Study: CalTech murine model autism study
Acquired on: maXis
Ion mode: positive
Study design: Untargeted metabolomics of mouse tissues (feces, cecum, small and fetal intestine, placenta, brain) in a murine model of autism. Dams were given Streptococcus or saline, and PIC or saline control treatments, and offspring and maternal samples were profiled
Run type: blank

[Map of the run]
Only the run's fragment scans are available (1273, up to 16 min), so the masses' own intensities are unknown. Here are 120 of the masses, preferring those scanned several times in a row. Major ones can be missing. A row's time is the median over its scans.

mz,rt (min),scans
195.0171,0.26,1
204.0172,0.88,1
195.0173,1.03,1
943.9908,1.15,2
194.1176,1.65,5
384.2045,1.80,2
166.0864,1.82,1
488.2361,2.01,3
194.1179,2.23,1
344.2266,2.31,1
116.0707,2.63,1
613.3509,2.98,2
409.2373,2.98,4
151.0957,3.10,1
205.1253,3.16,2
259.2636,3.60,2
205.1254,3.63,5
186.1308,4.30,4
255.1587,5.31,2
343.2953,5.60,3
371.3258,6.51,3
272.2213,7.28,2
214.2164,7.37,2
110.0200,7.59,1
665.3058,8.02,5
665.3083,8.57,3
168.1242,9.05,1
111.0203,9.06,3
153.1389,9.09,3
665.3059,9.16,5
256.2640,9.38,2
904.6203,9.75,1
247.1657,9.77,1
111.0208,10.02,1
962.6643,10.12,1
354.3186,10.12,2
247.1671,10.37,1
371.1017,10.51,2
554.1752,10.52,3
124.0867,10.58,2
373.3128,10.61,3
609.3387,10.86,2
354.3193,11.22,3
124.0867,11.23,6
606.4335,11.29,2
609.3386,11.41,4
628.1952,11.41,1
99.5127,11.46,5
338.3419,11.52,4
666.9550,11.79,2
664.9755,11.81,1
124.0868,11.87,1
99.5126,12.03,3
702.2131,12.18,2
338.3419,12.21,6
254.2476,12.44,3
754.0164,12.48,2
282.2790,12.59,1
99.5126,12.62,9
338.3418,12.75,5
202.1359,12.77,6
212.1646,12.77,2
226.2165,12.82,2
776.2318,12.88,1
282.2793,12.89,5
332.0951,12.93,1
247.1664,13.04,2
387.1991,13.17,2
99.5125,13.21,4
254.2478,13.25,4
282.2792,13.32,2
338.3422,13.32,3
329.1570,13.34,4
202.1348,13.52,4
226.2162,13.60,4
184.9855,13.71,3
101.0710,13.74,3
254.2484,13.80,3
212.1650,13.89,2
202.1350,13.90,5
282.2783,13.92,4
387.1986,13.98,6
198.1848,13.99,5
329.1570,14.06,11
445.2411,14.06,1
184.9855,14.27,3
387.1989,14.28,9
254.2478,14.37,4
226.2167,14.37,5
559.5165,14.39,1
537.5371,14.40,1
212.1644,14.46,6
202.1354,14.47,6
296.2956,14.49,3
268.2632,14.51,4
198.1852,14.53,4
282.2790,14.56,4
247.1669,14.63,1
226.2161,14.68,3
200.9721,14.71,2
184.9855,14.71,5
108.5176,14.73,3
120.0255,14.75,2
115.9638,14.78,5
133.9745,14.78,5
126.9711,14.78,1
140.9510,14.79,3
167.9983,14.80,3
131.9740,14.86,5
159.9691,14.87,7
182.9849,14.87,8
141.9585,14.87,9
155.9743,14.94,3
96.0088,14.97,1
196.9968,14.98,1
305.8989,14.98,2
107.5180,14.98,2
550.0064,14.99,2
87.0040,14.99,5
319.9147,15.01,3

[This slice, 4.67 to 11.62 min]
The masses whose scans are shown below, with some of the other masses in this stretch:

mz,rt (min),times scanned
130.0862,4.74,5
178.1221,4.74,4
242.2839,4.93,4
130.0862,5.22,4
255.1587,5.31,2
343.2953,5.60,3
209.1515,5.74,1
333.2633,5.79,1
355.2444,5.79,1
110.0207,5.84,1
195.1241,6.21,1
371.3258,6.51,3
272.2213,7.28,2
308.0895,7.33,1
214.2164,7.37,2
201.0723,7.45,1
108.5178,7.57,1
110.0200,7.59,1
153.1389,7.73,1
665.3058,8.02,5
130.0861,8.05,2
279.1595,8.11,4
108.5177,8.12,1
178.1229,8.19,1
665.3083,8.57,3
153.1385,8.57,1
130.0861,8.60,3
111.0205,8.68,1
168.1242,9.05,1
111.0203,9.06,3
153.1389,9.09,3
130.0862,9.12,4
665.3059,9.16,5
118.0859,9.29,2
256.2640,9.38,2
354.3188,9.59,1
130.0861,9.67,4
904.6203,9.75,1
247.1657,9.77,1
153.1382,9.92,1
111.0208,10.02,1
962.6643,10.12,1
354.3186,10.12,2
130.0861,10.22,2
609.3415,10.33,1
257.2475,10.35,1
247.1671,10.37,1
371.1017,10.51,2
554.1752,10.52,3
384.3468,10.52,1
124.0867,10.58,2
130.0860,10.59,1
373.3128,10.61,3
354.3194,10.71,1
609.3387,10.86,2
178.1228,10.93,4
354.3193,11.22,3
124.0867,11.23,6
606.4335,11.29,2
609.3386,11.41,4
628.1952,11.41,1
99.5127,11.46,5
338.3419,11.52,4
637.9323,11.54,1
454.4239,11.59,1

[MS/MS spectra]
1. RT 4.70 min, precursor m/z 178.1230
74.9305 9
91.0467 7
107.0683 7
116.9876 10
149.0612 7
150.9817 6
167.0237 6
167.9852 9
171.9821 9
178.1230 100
Ion formula probably C11H16NO+. This scan alone may not settle the call.

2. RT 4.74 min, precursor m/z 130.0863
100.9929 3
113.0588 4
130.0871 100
Ion formula C6H12NO2+; adduct and structure open. This scan alone may not settle the call. Confidence 0.95.
Annotated peaks: 113.0588 C6H9O2+ (NH3 lost); 130.0871 C6H12NO2+ precursor
Ranked candidates for C6H11NO2 [M+H]+: 3-formylpentanamide, CCC(C=O)CC(N)=O, p=0.06; 6-aminohexane-2,3-dione, CC(=O)C(=O)CCCN, p=0.04; 3-[(1R)-1-aminoethyl]oxolan-2-one, CC(N)C1CCOC1=O, p=0.04; 5-amino-6-methyloxan-2-one, CC1OC(=O)CCC1N, p=0.03; something else, p=0.83

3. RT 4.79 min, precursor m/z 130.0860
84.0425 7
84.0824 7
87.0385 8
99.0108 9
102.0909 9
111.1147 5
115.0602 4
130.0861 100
Ion formula C6H12NO2+; adduct and structure open.

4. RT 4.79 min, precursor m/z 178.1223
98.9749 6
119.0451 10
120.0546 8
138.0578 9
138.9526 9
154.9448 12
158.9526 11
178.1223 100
Ion formula probably C11H16NO+. This scan alone may not settle the call.

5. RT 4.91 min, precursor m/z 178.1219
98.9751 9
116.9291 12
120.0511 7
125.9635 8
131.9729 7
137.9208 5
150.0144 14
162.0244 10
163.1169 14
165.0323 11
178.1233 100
Ion formula probably C11H16NO+. This scan alone may not settle the call.

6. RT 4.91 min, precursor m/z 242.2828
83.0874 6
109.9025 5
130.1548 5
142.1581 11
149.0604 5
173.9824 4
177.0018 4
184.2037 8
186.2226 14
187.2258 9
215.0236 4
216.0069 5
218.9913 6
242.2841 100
Likely Tetrabutylammonium, CCCC[N+](CCCC)(CCCC)CCCC (C16H36N, [M]+).

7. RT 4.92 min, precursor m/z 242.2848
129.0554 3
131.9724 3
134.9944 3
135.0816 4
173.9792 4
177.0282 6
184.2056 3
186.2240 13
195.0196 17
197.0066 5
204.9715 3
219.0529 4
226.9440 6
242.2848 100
Ion formula probably C16H36N+. This scan alone may not settle the call.

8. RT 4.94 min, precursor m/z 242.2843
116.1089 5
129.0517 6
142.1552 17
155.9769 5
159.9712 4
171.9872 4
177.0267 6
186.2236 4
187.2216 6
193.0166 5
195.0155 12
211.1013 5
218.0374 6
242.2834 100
Ion formula probably C16H36N+.

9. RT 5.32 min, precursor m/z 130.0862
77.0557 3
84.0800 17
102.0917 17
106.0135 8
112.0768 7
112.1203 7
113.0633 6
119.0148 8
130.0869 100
Ion formula C6H12NO2+; adduct and structure open. Confidence 0.99.
Annotated peaks: 84.0800 C5H10N+ (CH2O2 lost); 102.0917 C5H12NO+ (CO lost); 112.0768 C6H10NO+ (H2O lost); 130.0869 C6H12NO2+ precursor

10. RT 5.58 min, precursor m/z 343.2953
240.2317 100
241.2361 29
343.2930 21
Ion formula C19H39N2O3+; adduct and structure open. Confidence 1.00. Class: Carboxylic acids and derivatives.
Annotated peaks: 240.2317 C15H30NO+; 343.2930 C19H39N2O3+ precursor

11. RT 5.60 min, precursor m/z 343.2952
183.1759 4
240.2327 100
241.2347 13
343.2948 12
Ion formula C19H39N2O3+; adduct and structure open. Confidence 1.00. Class: Carboxylic acids and derivatives.
Annotated peaks: 240.2327 C15H30NO+; 343.2948 C19H39N2O3+ precursor

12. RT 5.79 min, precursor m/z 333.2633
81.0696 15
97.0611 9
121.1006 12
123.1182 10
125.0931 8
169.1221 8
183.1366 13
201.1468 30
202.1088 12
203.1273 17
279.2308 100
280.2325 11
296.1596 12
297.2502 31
Ion C18H37O5+, likely [M+H]+ of C18H36O5; structure open. Confidence 0.70. Class: Fatty Acyls.
Annotated peaks: 81.0696 C6H9+; 121.1006 C9H13+; 169.1221 C10H17O2+; 183.1366 C11H19O2+; 201.1468 C11H21O3+; 203.1273 C10H19O4+; 279.2308 C18H31O2+ (3 H2O lost)
Ranked candidates for C18H36O5 [M+H]+: Isophloionolic acid, O=C(O)CCCCCCCC(O)C(O)CCCCCCCCO, p=0.15; 9,10,12-trihydroxyoctadecanoic acid, CCCCCCC(O)CC(O)C(O)CCCCCCCC(=O)O, p=0.12; 9,10,13-trihydroxystearic acid, CCCCCC(O)CCC(O)C(O)CCCCCCCC(=O)O, p=0.09; 11,12,13-trihydroxyoctadecanoic acid, CCCCCC(O)C(O)C(O)CCCCCCCCCC(=O)O, p=0.03; 9,10,14-trihydroxyoctadecanoic acid, CCCCC(O)CCCC(O)C(O)CCCCCCCC(=O)O, p=0.03; something else, p=0.58

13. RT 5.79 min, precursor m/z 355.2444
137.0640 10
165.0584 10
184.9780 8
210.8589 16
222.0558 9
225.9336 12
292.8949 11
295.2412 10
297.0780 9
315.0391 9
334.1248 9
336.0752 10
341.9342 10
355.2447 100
Comes out with scan 12, and together they fit one molecule, C18H36O5, as [M+H]+ there and [M+Na]+ here. The ion is then C18H36NaO5+.

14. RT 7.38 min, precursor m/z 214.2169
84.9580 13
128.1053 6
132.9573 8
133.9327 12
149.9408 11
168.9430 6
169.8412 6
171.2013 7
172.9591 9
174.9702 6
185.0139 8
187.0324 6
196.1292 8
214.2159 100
Ion formula probably C13H28NO+. The call may need more than this one scan.

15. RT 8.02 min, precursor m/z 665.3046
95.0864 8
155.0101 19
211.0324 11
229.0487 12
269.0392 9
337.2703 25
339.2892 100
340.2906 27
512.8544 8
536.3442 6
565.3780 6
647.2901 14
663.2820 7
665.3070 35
Ranked ion formulas (unconfirmed): C29H50N2O13P+, score 0.18. Neutral losses: H2O to 647.2901.

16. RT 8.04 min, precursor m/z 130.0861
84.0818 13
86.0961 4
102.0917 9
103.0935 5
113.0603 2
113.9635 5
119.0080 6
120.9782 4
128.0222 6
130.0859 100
Ion C6H12NO2+, likely [M+H]+ of C6H11NO2; structure open. Confidence 0.95.
Annotated peaks: 84.0818 C5H10N+ (CH2O2 lost); 86.0961 C5H12N+ (CO2 lost); 102.0917 C5H12NO+ (CO lost); 113.0603 C6H9O2+ (NH3 lost); 130.0859 C6H12NO2+ precursor

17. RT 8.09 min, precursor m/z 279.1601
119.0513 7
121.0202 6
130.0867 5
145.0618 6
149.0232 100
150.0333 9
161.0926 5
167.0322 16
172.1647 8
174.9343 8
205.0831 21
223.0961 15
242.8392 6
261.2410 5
Ion C16H23O4+, likely [M+H]+ of C16H22O4; structure open. Confidence 0.98. Class: Benzene and substituted derivatives.
Annotated peaks: 149.0232 C8H5O3+; 167.0322 C8H7O4+; 223.0961 C12H15O4+ (C4H8 lost)
Ranked candidates for C16H22O4 [M+H]+: Dibutyl phthalate, CCCCOC(=O)c1ccccc1C(=O)OCCCC, p=0.09; Diisobutyl phthalate, CC(C)COC(=O)c1ccccc1C(=O)OCC(C)C, p=0.05; Dibutyl terephthalate, CCCCOC(=O)c1ccc(C(=O)OCCCC)cc1, p=0.03; something else, p=0.83

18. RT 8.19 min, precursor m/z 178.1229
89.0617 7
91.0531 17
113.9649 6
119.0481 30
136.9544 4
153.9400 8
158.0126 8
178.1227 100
Ion formula C11H16NO+; adduct and structure open. Confidence 0.98.
Annotated peaks: 91.0531 C7H7+ (C4H9NO lost); 119.0481 C8H7O+ (C3H9N lost); 178.1227 C11H16NO+ precursor

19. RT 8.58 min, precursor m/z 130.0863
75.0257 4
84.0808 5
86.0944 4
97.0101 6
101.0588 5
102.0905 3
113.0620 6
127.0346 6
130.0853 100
Ion formula C6H12NO2+; adduct and structure open.

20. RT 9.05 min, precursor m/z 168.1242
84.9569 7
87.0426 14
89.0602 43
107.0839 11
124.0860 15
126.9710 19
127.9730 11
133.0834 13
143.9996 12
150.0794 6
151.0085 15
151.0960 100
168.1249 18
Unknown.

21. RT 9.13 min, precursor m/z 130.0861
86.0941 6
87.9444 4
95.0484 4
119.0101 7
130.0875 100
Ion formula C6H12NO2+; adduct and structure open.

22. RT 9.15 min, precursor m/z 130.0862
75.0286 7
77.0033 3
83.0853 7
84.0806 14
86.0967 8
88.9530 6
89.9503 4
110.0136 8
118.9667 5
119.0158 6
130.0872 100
Ion formula C6H12NO2+; adduct and structure open.

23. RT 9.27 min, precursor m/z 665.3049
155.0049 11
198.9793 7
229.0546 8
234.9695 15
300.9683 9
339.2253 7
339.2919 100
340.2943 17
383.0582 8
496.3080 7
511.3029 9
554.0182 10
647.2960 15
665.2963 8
Ranked ion formulas (unconfirmed): C29H50N2O13P+, score 0.17. Neutral losses: H2O to 647.2960.

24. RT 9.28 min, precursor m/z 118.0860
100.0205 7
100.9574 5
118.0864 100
Ion formula probably C5H12NO2+. This scan alone may not settle the call.

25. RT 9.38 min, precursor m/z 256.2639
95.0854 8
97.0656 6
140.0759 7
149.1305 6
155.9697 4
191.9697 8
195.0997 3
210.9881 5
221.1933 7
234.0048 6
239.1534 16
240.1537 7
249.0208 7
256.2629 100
Ion formula probably C16H34NO+. This scan alone may not settle the call.

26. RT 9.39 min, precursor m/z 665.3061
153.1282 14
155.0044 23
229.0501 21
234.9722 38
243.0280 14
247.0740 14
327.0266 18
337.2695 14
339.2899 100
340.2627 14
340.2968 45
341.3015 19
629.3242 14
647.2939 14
Ranked ion formulas (unconfirmed): C36H45N2O10+, score 0.18. Neutral losses: H2O to 647.2939.

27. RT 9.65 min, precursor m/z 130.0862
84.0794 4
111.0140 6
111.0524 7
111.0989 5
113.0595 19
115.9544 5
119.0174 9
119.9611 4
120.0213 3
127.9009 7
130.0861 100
Ion formula C6H12NO2+; adduct and structure open.

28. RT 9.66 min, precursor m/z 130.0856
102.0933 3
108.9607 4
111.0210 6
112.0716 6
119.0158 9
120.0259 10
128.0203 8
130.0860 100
Ion formula probably C6H12NO2+.

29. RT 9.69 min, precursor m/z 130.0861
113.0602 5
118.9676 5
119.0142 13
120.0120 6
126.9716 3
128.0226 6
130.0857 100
Ion formula C6H12NO2+; adduct and structure open.

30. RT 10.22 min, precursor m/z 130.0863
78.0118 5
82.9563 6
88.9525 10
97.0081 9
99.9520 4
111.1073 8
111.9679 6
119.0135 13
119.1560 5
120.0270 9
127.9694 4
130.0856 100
Ion formula C6H12NO2+; adduct and structure open.

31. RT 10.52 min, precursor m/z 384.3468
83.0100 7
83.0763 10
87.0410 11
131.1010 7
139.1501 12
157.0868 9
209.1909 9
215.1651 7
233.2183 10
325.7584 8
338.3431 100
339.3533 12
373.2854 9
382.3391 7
Ion formula C23H46NO3+; adduct and structure open. Confidence 0.97.
Annotated peaks: 157.0868 C8H13O3+; 209.1909 C14H25O+; 215.1651 C12H23O3+; 338.3431 C22H44NO+ (CH2O2 lost)

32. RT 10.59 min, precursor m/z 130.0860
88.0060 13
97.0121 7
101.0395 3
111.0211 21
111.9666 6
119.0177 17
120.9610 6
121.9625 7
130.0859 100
Ion formula C6H12NO2+; adduct and structure open.

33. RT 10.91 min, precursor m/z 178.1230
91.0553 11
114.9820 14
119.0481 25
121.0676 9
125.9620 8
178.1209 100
Ion formula C11H16NO+; adduct and structure open. Confidence 0.99.
Annotated peaks: 91.0553 C7H7+ (C4H9NO lost); 119.0481 C8H7O+ (C3H9N lost); 178.1209 C11H16NO+ precursor

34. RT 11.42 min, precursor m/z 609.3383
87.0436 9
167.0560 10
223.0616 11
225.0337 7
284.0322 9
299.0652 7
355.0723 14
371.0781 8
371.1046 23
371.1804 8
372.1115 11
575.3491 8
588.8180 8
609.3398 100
Neutral losses: H2S to 575.3491.

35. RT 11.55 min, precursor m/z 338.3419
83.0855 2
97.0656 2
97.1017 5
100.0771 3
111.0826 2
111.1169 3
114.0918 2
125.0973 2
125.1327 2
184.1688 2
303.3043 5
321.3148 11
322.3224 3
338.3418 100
Ion C22H44NO+, likely [M+H]+ of C22H43NO; structure open. Confidence 0.96. Class: Fatty Acyls.
Annotated peaks: 83.0855 C6H11+; 97.0656 C6H9O+; 97.1017 C7H13+; 111.1169 C8H15+; 114.0918 C6H12NO+; 125.1327 C9H17+; 184.1688 C11H22NO+; 303.3043 C22H39+ (H2O + NH3 lost); 321.3148 C22H41O+ (NH3 lost); 338.3418 C22H44NO+ precursor

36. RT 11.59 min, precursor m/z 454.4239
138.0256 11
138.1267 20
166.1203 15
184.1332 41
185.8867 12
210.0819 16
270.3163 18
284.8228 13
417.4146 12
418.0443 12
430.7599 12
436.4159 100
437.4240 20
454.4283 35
Ion formula C28H56NO3+; adduct and structure open. Confidence 0.91.
Annotated peaks: 138.1267 C9H16N+; 184.1332 C10H18NO2+; 270.3163 C18H40N+; 436.4159 C28H54NO2+ (H2O lost); 454.4283 C28H56NO3+ precursor

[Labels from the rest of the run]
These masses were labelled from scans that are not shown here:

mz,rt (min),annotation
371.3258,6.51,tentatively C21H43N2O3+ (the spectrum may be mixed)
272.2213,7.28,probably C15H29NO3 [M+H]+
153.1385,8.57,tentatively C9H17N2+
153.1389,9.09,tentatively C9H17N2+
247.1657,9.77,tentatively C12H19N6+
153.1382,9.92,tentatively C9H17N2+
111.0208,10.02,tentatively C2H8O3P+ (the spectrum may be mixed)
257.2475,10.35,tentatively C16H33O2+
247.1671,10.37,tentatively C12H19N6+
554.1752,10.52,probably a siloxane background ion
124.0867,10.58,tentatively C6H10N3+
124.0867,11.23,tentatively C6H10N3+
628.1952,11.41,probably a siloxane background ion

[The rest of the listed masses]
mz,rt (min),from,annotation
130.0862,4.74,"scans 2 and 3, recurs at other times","probably C6H12NO2+ (perhaps background, or a peak's tail)"
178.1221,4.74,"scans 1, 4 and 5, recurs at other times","tentatively C11H16NO+ (perhaps background, or a peak's tail)"
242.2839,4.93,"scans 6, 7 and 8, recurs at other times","likely Tetrabutylammonium, C16H36N [M]+, usually a lab contaminant (perhaps background, or a peak's tail)"
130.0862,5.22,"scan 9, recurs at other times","C6H12NO2+ (perhaps background, or a peak's tail)"
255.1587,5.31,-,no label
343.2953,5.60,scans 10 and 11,C19H39N2O3+
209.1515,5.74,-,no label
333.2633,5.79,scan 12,probably C18H36O5 [M+H]+
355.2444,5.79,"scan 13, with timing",probably [M+Na]+ of the molecule that gives 333.2633 (C18H36O5)
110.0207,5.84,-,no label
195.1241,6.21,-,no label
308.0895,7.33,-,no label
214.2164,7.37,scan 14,tentatively C13H28NO+
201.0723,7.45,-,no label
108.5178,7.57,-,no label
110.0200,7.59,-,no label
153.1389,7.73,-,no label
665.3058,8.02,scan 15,no label
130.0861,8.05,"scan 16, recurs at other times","probably C6H11NO2 [M+H]+ (perhaps background, or a peak's tail)"
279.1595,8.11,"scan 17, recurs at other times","probably C16H22O4 [M+H]+ (perhaps background, or a peak's tail)"
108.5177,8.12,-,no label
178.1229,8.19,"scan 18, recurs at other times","C11H16NO+ (perhaps background, or a peak's tail)"
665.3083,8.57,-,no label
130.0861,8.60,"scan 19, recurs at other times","probably C6H12NO2+ (perhaps background, or a peak's tail)"
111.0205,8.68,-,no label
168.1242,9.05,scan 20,no label
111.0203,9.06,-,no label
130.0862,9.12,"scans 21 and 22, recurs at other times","probably C6H12NO2+ (perhaps background, or a peak's tail)"
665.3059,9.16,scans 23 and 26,no label
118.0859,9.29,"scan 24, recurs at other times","tentatively C5H12NO2+ (perhaps background, or a peak's tail)"
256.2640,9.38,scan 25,tentatively C16H34NO+
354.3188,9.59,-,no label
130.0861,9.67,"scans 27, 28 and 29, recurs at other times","probably C6H12NO2+ (perhaps background, or a peak's tail)"
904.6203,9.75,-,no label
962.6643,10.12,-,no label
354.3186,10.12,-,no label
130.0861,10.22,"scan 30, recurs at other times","probably C6H12NO2+ (perhaps background, or a peak's tail)"
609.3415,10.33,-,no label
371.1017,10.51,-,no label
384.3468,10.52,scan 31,C23H46NO3+
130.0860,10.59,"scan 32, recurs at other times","probably C6H12NO2+ (perhaps background, or a peak's tail)"
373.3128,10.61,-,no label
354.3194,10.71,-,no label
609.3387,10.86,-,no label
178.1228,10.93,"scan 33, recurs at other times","C11H16NO+ (perhaps background, or a peak's tail)"
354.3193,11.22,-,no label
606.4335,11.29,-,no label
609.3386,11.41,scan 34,no label
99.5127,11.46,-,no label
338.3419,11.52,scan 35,probably C22H43NO [M+H]+
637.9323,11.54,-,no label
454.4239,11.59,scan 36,C28H56NO3+

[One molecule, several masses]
- At 5.79 min, 2 masses probably come from one molecule, C18H36O5: 333.2633 [M+H]+ and 355.2444 [M+Na]+.